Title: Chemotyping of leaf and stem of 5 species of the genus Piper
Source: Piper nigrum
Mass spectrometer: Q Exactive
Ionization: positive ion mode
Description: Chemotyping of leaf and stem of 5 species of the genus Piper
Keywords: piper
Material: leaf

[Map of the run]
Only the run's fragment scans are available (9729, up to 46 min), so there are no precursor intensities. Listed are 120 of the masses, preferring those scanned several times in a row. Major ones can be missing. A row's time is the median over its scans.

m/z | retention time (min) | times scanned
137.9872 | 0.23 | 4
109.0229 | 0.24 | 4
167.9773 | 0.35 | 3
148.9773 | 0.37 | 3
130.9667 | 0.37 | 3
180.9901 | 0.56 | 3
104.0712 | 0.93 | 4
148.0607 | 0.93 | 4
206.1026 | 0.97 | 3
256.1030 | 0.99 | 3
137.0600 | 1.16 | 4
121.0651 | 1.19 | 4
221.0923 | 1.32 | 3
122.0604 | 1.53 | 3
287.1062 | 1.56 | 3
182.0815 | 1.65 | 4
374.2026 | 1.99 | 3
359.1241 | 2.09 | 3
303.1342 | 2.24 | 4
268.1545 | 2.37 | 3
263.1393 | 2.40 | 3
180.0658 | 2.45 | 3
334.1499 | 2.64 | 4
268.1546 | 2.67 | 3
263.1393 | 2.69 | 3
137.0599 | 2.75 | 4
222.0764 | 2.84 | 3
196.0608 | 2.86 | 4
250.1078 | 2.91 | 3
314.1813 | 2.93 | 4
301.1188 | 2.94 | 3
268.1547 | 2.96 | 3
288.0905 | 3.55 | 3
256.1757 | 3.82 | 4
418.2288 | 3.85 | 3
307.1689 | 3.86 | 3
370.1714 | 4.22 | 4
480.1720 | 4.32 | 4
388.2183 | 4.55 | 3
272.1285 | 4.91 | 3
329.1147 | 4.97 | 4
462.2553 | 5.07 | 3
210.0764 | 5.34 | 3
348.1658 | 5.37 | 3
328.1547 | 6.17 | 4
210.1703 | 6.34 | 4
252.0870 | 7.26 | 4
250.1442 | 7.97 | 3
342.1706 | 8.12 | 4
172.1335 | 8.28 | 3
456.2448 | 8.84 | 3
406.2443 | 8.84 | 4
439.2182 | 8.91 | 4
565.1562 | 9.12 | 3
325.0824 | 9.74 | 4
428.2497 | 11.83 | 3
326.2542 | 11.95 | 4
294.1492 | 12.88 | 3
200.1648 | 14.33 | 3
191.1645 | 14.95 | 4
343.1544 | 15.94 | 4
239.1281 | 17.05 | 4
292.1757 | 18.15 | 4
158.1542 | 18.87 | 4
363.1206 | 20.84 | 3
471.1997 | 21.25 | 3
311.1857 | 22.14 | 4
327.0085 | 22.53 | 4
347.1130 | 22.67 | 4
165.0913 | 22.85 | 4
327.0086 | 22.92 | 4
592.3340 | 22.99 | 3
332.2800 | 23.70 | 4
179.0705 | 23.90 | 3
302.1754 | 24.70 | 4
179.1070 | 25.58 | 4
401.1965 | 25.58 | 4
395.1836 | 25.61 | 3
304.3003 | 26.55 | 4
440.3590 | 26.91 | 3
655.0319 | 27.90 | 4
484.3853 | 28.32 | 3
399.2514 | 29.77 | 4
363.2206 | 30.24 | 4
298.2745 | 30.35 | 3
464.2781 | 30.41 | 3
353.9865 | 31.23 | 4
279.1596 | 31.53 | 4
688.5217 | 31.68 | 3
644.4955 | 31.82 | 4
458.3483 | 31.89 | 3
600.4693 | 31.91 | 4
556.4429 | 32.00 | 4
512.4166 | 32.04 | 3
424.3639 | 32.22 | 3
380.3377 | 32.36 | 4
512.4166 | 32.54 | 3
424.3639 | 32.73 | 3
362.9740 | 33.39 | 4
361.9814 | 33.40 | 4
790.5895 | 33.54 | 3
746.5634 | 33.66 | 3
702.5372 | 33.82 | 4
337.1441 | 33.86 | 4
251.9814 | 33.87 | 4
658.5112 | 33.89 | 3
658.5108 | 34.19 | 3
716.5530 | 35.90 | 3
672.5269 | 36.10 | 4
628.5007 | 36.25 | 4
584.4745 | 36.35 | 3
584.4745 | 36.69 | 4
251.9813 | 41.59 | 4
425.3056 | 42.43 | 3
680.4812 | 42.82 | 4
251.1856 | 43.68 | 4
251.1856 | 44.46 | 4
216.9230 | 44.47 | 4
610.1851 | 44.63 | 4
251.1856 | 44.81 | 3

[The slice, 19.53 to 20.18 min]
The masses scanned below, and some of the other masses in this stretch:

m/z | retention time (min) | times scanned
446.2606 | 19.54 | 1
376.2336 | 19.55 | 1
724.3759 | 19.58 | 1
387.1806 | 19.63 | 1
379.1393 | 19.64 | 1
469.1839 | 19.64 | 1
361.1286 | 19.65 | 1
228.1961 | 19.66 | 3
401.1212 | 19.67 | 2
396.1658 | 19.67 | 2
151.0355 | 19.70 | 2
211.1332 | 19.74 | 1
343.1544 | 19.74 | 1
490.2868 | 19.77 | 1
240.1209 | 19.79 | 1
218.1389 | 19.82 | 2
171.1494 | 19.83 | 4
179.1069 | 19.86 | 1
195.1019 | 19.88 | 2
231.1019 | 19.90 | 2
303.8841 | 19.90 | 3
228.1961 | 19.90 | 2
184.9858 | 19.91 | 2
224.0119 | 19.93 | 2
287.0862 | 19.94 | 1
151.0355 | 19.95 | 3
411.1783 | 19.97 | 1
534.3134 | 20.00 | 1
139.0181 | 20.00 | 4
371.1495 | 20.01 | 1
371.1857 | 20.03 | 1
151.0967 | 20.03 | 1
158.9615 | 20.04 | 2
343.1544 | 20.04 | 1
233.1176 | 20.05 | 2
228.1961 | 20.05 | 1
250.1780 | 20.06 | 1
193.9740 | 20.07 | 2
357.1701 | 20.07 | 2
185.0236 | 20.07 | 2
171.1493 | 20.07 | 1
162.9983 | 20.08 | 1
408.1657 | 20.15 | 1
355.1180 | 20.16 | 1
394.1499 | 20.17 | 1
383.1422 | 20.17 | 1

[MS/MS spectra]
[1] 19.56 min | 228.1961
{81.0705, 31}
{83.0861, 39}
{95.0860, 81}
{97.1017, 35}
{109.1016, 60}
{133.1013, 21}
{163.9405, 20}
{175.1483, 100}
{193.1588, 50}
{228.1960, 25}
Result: Composition C13H26NO2+; not identified further. Estimated probability 1.00.

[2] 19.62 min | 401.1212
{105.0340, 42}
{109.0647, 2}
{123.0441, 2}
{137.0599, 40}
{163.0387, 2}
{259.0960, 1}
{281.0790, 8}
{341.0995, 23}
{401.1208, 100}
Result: Peaks explained: 341.0995 C17H18NaO6+, 281.0790 C15H14NaO4+, 137.0599 C8H9O2+, 105.0340 C7H5O+. Ion C19H22NaO8+, likely [M+Na]+ of C19H22O8; structure open. Estimated probability 1.00. Class: Benzene and substituted derivatives.
Chance of each structure for C19H22O8 [M+Na]+:
- cleistenediol C, COC1C=CC(OC(C)=O)C(OC(C)=O)C1(O)COC(=O)c1ccccc1 13%
- CC(=O)OC1OC(COC(=O)c2ccccc2)C(O)(C2CC2)C1OC(C)=O 9%
- C=C1OC(OC)C(OC(C)=O)C(C)(OC(C)=O)C1OC(=O)c1ccccc1 5%
- C=C1OC(OC)C(COC(C)=O)C(OC(C)=O)C1OC(=O)c1ccccc1 4%
- COC1OC2(CC2COC(=O)c2ccccc2)C(OC(C)=O)C1OC(C)=O 3%
- other 66%

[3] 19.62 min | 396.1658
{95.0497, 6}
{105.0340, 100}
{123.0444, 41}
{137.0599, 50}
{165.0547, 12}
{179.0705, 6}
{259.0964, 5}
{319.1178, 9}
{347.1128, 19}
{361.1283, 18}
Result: Appears at about the same time as scan 2, and together they fit one molecule, C19H22O8, as [M+Na]+ there and [M+NH4]+ here. The ion is then C19H26NO8+.
Chance of each structure for C19H22O8 [M+NH4]+:
- COC1OC2(CC2COC(=O)c2ccccc2)C(OC(C)=O)C1OC(C)=O 5%
- COC1OC2(CCC2OC(=O)c2ccccc2)C(OC(C)=O)C1OC(C)=O 5%
- cleistenediol C, COC1C=CC(OC(C)=O)C(OC(C)=O)C1(O)COC(=O)c1ccccc1 4%
- C=C1OC(OC)C(OC(C)=O)C(C)(OC(C)=O)C1OC(=O)c1ccccc1 3%
- other 83%

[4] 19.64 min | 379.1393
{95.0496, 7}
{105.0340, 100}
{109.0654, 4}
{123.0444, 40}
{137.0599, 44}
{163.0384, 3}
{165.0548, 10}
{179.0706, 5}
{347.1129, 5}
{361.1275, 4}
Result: Comes out with scan 2, and together they fit one molecule, C19H22O8, as [M+Na]+ there and [M+H]+ here. Peaks explained: 137.0599 C8H9O2+, 105.0340 C7H5O+. [M+H]+ of C19H22O8; a weak lead is cleistenediol C, COC1C=CC(OC(C)=O)C(OC(C)=O)C1(O)COC(=O)c1ccccc1 or something close to it. Estimated probability 0.50. Class: Benzene and substituted derivatives.
Chance of each structure for C19H22O8 [M+H]+:
- cleistenediol C, COC1C=CC(OC(C)=O)C(OC(C)=O)C1(O)COC(=O)c1ccccc1 16%
- COC1OC2(CCC2OC(=O)c2ccccc2)C(OC(C)=O)C1OC(C)=O 12%
- COC1OC2(CC2COC(=O)c2ccccc2)C(OC(C)=O)C1OC(C)=O 6%
- C=C1OC(OC)C(COC(C)=O)C(OC(C)=O)C1OC(=O)c1ccccc1 5%
- other 61%

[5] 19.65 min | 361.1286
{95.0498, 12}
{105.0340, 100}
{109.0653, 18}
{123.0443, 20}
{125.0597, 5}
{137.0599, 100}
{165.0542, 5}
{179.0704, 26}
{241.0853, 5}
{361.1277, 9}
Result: Appears at about the same time as scan 4, and the two masses fit one molecule, C19H22O8, as [M+H]+ there and [M+H-H2O]+ here. That would make the ion C19H21O7+.

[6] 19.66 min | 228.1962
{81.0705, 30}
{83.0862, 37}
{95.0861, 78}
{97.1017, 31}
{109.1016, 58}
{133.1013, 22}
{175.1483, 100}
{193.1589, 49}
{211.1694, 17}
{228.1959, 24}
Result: Peaks explained: 175.1483 C13H19+, 95.0861 C7H11+. Composition C13H26NO2+; not identified further. Estimated probability 1.00. Class: Fatty Acyls.

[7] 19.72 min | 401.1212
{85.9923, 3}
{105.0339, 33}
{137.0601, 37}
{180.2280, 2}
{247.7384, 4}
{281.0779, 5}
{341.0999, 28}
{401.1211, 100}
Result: Elutes with scan 4, and together they fit one molecule, C19H22O8, as [M+H]+ there and [M+Na]+ here. So this ion is probably C19H22NaO8+.
Chance of each structure for C19H22O8 [M+Na]+:
- cleistenediol C, COC1C=CC(OC(C)=O)C(OC(C)=O)C1(O)COC(=O)c1ccccc1 13%
- CC(=O)OC1OC(COC(=O)c2ccccc2)C(O)(C2CC2)C1OC(C)=O 9%
- C=C1OC(OC)C(OC(C)=O)C(C)(OC(C)=O)C1OC(=O)c1ccccc1 5%
- C=C1OC(OC)C(COC(C)=O)C(OC(C)=O)C1OC(=O)c1ccccc1 4%
- COC1OC2(CC2COC(=O)c2ccccc2)C(OC(C)=O)C1OC(C)=O 3%
- other 66%

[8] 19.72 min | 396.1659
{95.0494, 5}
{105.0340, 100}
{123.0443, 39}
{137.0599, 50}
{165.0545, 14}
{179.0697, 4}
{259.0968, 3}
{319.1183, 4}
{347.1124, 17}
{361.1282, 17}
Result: Appears at about the same time as scan 4, and together they fit one molecule, C19H22O8, as [M+H]+ there and [M+NH4]+ here. The ion is then C19H26NO8+.
Chance of each structure for C19H22O8 [M+NH4]+:
- COC1OC2(CC2COC(=O)c2ccccc2)C(OC(C)=O)C1OC(C)=O 5%
- COC1OC2(CCC2OC(=O)c2ccccc2)C(OC(C)=O)C1OC(C)=O 5%
- cleistenediol C, COC1C=CC(OC(C)=O)C(OC(C)=O)C1(O)COC(=O)c1ccccc1 4%
- C=C1OC(OC)C(OC(C)=O)C(C)(OC(C)=O)C1OC(=O)c1ccccc1 3%
- other 83%

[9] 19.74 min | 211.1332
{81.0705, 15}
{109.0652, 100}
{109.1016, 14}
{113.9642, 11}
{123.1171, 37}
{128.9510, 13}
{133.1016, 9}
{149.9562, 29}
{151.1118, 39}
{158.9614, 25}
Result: Assigned product ions: 151.1118 C10H15O+, 133.1016 C10H13+, 123.1171 C9H15+, 109.1016 C8H13+, 109.0652 C7H9O+, 81.0705 C6H9+. Composition C12H19O3+; not identified further. Estimated probability 1.00.

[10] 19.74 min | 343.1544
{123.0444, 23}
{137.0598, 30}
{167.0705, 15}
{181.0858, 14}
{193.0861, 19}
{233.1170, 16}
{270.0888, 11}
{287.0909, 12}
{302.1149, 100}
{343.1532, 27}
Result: Fragments: 137.0598 C8H9O2+, 123.0444 C7H7O2+. Composition C20H23O5+; not identified further. Estimated probability 1.00.

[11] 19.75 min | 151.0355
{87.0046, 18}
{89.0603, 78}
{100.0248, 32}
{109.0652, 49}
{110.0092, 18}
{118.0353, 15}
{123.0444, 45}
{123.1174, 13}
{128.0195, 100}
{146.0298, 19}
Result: Reads as magnesium adduct ion (MgC5H7N2O2+). Estimated probability 0.60.

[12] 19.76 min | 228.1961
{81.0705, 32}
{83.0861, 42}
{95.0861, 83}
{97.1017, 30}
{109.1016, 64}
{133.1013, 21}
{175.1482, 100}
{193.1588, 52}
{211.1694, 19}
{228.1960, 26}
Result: Fragments: 193.1588 C13H21O+, 175.1482 C13H19+, 109.1016 C8H13+, 95.0861 C7H11+, 83.0861 C6H11+, 81.0705 C6H9+. Composition C13H26NO2+; not identified further. Estimated probability 1.00.

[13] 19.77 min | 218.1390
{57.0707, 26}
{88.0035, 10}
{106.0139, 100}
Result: Peaks explained: 106.0139 C2H4NO4+, 88.0035 C2H2NO3+, 57.0707 C4H9+. Composition C10H20NO4+; not identified further. Estimated probability 1.00.

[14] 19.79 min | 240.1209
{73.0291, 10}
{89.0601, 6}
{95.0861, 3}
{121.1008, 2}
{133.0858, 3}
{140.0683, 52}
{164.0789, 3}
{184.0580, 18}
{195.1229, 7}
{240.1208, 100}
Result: Neutral losses: C4H8 to 184.0580. Ion C10H19NNaO4+, likely [M+Na]+ of C10H19NO4; structure open. Another ion of the same compound would help confirm this. Estimated probability 0.89.

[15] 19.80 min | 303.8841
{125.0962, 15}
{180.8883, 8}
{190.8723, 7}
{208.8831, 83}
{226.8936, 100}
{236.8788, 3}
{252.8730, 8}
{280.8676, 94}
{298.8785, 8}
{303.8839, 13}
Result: Likely inorganic or metal-containing ion. Estimated probability 0.80.

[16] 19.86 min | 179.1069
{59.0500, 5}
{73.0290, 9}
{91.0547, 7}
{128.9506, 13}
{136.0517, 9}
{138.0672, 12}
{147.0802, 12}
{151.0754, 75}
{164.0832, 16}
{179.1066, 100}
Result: Fragment formulas: 151.0754 C9H11O2+, 147.0802 C10H11O+, 91.0547 C7H7+, 73.0290 C3H5O2+. Composition C11H15O2+; not identified further. Estimated probability 1.00.
Chance of each structure:
- Methyl isoeugenol, CC=Cc1ccc(OC)c(OC)c1 as [M+H]+ 15%
- 1-(3,4-dimethoxyphenyl)propan-2-ol, COc1ccc(CC(C)O)cc1OC as [M+H-H2O]+ 12%
- other 73%

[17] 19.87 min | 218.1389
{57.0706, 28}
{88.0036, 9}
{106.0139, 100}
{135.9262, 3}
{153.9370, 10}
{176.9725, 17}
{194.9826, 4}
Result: Comes out with scan 14, and together they fit one molecule, C10H19NO4, as [M+Na]+ there and [M+H]+ here. So this ion is probably C10H20NO4+.

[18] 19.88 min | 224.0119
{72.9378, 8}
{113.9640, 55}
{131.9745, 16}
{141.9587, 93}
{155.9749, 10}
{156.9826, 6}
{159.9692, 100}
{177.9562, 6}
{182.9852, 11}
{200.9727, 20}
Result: Likely inorganic or metal-containing ion. Estimated probability 0.80.

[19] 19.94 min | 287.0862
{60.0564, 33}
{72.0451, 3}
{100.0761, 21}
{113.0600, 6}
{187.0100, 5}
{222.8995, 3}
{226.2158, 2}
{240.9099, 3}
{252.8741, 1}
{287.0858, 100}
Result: Fragments with one fitting formula: 113.0600 C6H9O2+, 100.0761 C5H10NO+. No confident formula. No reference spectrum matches.

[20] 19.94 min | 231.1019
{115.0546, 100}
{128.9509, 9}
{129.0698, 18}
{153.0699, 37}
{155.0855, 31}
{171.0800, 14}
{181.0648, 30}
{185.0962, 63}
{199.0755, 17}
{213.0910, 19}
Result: The precursor loses CH2O2 (formic acid (or H2O + CO)) to 185.0962. C14H14O3, seen as [M+H]+. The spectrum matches Kawain, COC1=CC(=O)OC(C=Cc2ccccc2)C1 (MSI level 2).

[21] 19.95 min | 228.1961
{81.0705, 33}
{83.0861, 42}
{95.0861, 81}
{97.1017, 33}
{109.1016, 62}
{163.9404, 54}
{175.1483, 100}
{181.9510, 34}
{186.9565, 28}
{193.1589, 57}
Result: Fragment formulas: 193.1589 C13H21O+, 175.1483 C13H19+, 109.1016 C8H13+, 95.0861 C7H11+. Composition C13H26NO2+; not identified further. Estimated probability 1.00. Class: Fatty Acyls.

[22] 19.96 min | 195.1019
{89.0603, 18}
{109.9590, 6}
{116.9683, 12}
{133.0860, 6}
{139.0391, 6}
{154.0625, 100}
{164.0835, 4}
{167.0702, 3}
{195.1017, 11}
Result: Composition C11H15O3+; not identified further. Estimated probability 1.00. Class: Phenols.

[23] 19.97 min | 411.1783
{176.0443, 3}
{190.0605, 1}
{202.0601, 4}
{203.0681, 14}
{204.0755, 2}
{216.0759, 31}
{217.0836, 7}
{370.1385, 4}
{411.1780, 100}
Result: Assigned ions: 217.0836 C11H14NaO3+, 203.0681 C10H12NaO3+. Ion C22H28NaO6+, likely [M+Na]+ of C22H28O6; structure open. Estimated probability 0.93.

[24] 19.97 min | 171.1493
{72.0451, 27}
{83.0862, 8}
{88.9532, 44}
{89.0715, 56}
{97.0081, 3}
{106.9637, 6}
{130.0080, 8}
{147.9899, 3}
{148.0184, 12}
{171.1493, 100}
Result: Assigned ions: 89.0715 C3H9N2O+, 72.0451 C3H6NO+. Tentatively 3-Cyclohexyl-1,1-dimethylurea, CN(C)C(=O)NC1CCCCC1 (C9H18N2O, [M+H]+). Estimated probability 0.52.
Chance of each structure for C9H18N2O [M+H]+:
- 3-Cyclohexyl-1,1-dimethylurea, CN(C)C(=O)NC1CCCCC1 52%
- other 48%

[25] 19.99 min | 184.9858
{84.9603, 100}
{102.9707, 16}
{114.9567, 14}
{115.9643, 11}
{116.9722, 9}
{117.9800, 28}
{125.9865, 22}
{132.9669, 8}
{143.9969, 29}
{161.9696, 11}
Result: Likely inorganic or metal-containing ion. Estimated probability 0.80.

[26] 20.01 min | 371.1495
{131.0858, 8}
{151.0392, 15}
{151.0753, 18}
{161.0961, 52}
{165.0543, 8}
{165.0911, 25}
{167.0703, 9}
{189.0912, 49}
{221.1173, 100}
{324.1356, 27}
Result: Fragments: 221.1173 C13H17O3+, 189.0912 C12H13O2+, 165.0911 C10H13O2+, 161.0961 C11H13O+, 151.0753 C9H11O2+, 151.0392 C8H7O3+. Best ion formula, uncertain: C21H23O6+. Estimated probability 0.83.

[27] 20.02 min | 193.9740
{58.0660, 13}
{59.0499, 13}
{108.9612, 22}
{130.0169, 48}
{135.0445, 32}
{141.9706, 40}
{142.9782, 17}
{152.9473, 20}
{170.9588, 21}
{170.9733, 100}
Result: No confident formula. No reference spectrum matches.

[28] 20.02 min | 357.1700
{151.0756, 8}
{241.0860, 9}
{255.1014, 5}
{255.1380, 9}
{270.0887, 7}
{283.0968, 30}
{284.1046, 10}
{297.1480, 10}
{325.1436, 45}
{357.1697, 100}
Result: Neutral losses: CH4O to 325.1436, C2H4O2 to 297.1480. Fragments: 325.1436 C20H21O4+, 283.0968 C17H15O4+. Ion C21H25O5+, likely [M+H]+ of C21H24O5; structure open. Estimated probability 0.81.
Chance of each structure for C21H24O5 [M+H]+:
- C=CCC1(OC)C=C2C(=CC1=O)OC(c1ccc(OC)c(OC)c1)C2C 33%
- COC(=O)C1=Cc2cc(OC)cc(OC)c2C2=C(C1)C(=O)CC(C)(C)C2 3%
- other 64%

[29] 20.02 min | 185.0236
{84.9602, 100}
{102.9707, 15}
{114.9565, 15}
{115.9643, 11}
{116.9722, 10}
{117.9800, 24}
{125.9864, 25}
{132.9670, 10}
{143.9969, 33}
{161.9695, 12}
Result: Likely inorganic or metal-containing ion. Estimated probability 0.80.

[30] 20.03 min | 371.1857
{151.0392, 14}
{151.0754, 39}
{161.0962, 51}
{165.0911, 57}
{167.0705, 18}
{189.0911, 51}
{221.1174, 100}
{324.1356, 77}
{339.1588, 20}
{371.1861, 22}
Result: Peaks explained: 221.1174 C13H17O3+, 189.0911 C12H13O2+, 165.0911 C10H13O2+. Composition C22H27O5+; not identified further. Estimated probability 0.99.

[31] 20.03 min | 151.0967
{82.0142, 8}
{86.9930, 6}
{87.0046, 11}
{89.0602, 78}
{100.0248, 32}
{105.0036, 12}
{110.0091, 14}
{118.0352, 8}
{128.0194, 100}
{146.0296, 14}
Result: Composition C6H15O4+; not identified further. Some main peaks are unassigned, so the spectrum may be mixed.

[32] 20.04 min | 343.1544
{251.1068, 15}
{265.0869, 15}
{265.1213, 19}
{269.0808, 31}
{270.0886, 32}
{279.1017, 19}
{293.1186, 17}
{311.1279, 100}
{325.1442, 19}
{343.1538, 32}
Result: Fragments: 325.1442 C20H21O4+, 311.1279 C19H19O4+, 293.1186 C19H17O3+, 279.1017 C18H15O3+, 269.0808 C16H13O4+, 265.0869 C17H13O3+. Composition C20H23O5+; not identified further. Estimated probability 1.00.

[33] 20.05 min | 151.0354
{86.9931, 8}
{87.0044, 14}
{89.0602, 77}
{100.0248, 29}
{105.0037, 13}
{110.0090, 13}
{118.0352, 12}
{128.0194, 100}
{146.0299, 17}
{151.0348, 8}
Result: Reads as magnesium adduct ion (MgC5H7N2O2+). Estimated probability 0.60.

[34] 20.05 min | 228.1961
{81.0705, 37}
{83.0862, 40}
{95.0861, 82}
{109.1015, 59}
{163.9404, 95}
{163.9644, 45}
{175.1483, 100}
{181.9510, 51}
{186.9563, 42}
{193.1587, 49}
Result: Composition C13H26NO2+; not identified further. Estimated probability 1.00.

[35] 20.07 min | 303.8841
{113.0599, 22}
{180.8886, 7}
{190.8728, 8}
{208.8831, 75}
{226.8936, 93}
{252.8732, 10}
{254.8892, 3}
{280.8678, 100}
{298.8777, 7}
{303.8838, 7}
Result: Likely inorganic or metal-containing ion. Estimated probability 0.80.

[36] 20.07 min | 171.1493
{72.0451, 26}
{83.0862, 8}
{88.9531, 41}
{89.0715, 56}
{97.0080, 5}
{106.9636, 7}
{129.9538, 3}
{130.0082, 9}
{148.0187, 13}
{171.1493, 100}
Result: Assigned ions: 89.0715 C3H9N2O+, 83.0862 C6H11+, 72.0451 C3H6NO+. Tentatively 3-Cyclohexyl-1,1-dimethylurea, CN(C)C(=O)NC1CCCCC1 (C9H18N2O, [M+H]+). Estimated probability 0.52.
Chance of each structure for C9H18N2O [M+H]+:
- 3-Cyclohexyl-1,1-dimethylurea, CN(C)C(=O)NC1CCCCC1 52%
- other 48%

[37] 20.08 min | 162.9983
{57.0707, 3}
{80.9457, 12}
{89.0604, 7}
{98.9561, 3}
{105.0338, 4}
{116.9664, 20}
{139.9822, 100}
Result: Likely inorganic or metal-containing ion. Estimated probability 0.80.

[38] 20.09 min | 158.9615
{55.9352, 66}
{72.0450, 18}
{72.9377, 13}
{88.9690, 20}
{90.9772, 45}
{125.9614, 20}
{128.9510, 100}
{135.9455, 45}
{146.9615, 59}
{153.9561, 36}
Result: Likely salt cluster ion. Estimated probability 0.80.

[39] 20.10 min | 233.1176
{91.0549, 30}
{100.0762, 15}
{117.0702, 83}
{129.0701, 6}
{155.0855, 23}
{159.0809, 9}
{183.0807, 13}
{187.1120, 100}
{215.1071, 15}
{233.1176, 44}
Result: The precursor loses H2O (water) to 215.1071, CH2O2 (formic acid (or H2O + CO)) to 187.1120. Marker ions: 91.0549 benzyl/tropylium. [M+H]+ of Dihydrokavain (C14H16O3); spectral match. c1ccc(CCC2CC(OC)=CC(=O)O2)cc1. (Kavalactones)

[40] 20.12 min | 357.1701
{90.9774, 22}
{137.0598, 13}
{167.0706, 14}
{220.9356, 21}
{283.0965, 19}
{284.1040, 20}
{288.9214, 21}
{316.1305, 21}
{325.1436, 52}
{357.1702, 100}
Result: Peaks explained: 325.1436 C20H21O4+, 283.0965 C17H15O4+, 167.0706 C9H11O3+, 137.0598 C8H9O2+. Composition C21H25O5+; not identified further. Estimated probability 1.00.

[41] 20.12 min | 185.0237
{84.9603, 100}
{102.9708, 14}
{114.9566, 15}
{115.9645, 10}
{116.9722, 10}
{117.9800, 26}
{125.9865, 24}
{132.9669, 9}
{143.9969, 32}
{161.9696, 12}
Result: Likely inorganic or metal-containing ion. Estimated probability 0.80.

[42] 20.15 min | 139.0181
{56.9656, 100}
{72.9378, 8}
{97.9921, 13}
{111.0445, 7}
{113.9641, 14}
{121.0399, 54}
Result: Reads as calcium adduct ion (CaC4H7N2O+). Estimated probability 0.92.

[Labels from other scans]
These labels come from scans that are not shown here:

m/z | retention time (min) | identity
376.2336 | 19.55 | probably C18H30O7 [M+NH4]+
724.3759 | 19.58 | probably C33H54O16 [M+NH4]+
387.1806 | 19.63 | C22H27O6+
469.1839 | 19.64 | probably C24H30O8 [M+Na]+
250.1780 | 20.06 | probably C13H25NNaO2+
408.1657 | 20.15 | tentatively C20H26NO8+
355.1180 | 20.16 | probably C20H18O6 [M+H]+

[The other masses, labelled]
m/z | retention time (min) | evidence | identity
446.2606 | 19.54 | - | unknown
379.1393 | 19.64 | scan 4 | tentatively cleistenediol C or an isomer, C19H22O8 [M+H]+
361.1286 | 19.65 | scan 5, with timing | probably [M+H-H2O]+ of the molecule that gives 379.1393 (tentatively cleistenediol C or an isomer)
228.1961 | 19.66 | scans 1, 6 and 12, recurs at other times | C13H26NO2+ (perhaps background, or a peak's tail)
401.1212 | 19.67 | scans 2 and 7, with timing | probably [M+Na]+ of the molecule that gives 379.1393 (tentatively cleistenediol C or an isomer)
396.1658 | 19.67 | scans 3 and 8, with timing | probably [M+NH4]+ of the molecule that gives 379.1393 (tentatively cleistenediol C or an isomer)
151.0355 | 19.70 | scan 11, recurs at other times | probably a magnesium adduct ion (perhaps background, or a peak's tail)
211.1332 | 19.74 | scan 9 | C12H19O3+
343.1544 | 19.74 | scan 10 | C20H23O5+
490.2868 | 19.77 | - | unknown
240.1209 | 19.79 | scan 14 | probably C10H19NO4 [M+Na]+
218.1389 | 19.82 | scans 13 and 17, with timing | probably [M+H]+ of the molecule that gives 240.1209 (C10H19NO4)
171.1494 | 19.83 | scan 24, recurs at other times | tentatively 3-Cyclohexyl-1,1-dimethylurea, C9H18N2O [M+H]+ (perhaps background, or a peak's tail)
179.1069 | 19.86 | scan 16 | C11H15O2+
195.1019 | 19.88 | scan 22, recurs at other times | C11H15O3+ (perhaps background, or a peak's tail)
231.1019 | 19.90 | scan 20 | putatively Kawain, C14H14O3 [M+H]+
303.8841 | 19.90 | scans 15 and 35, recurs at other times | probably an inorganic or metal-containing ion (perhaps background, or a peak's tail)
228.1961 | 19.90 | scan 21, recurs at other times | C13H26NO2+ (perhaps background, or a peak's tail)
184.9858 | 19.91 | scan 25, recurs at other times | probably an inorganic or metal-containing ion (perhaps background, or a peak's tail)
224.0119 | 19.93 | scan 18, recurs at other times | probably an inorganic or metal-containing ion (perhaps background, or a peak's tail)
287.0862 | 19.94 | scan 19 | unknown
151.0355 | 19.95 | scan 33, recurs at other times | probably a magnesium adduct ion (perhaps background, or a peak's tail)
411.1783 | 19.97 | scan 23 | probably C22H28O6 [M+Na]+
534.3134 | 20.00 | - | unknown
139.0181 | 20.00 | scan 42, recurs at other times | probably a calcium adduct ion (perhaps background, or a peak's tail)
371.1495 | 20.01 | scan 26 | tentatively C21H23O6+
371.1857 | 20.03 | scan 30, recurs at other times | C22H27O5+ (perhaps background, or a peak's tail)
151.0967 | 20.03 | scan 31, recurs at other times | probably C6H15O4+ (the spectrum may be mixed) (perhaps background, or a peak's tail)
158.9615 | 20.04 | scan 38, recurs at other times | probably a salt cluster ion (perhaps background, or a peak's tail)
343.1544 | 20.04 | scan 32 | C20H23O5+
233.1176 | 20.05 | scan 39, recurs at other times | putatively Dihydrokavain, C14H16O3 [M+H]+ (perhaps background, or a peak's tail)
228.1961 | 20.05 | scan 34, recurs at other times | C13H26NO2+ (perhaps background, or a peak's tail)
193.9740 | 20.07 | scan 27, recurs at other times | unknown (perhaps background, or a peak's tail)
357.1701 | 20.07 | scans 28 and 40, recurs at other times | probably C21H24O5 [M+H]+ (perhaps background, or a peak's tail)
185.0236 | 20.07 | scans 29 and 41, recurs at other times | probably an inorganic or metal-containing ion (perhaps background, or a peak's tail)
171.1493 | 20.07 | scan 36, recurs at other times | tentatively 3-Cyclohexyl-1,1-dimethylurea, C9H18N2O [M+H]+ (perhaps background, or a peak's tail)
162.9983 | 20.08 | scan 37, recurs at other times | probably an inorganic or metal-containing ion (perhaps background, or a peak's tail)
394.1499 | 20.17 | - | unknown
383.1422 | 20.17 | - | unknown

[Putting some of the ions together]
- At 19.64 min, 4 masses probably come from one molecule, tentatively cleistenediol C or an isomer (C19H22O8): 379.1393 [M+H]+, 401.1212 [M+Na]+, 396.1658 [M+NH4]+ and 361.1286 [M+H-H2O]+.
- At 19.79 min, 2 masses probably come from one molecule, C10H19NO4: 240.1209 [M+Na]+ and 218.1389 [M+H]+.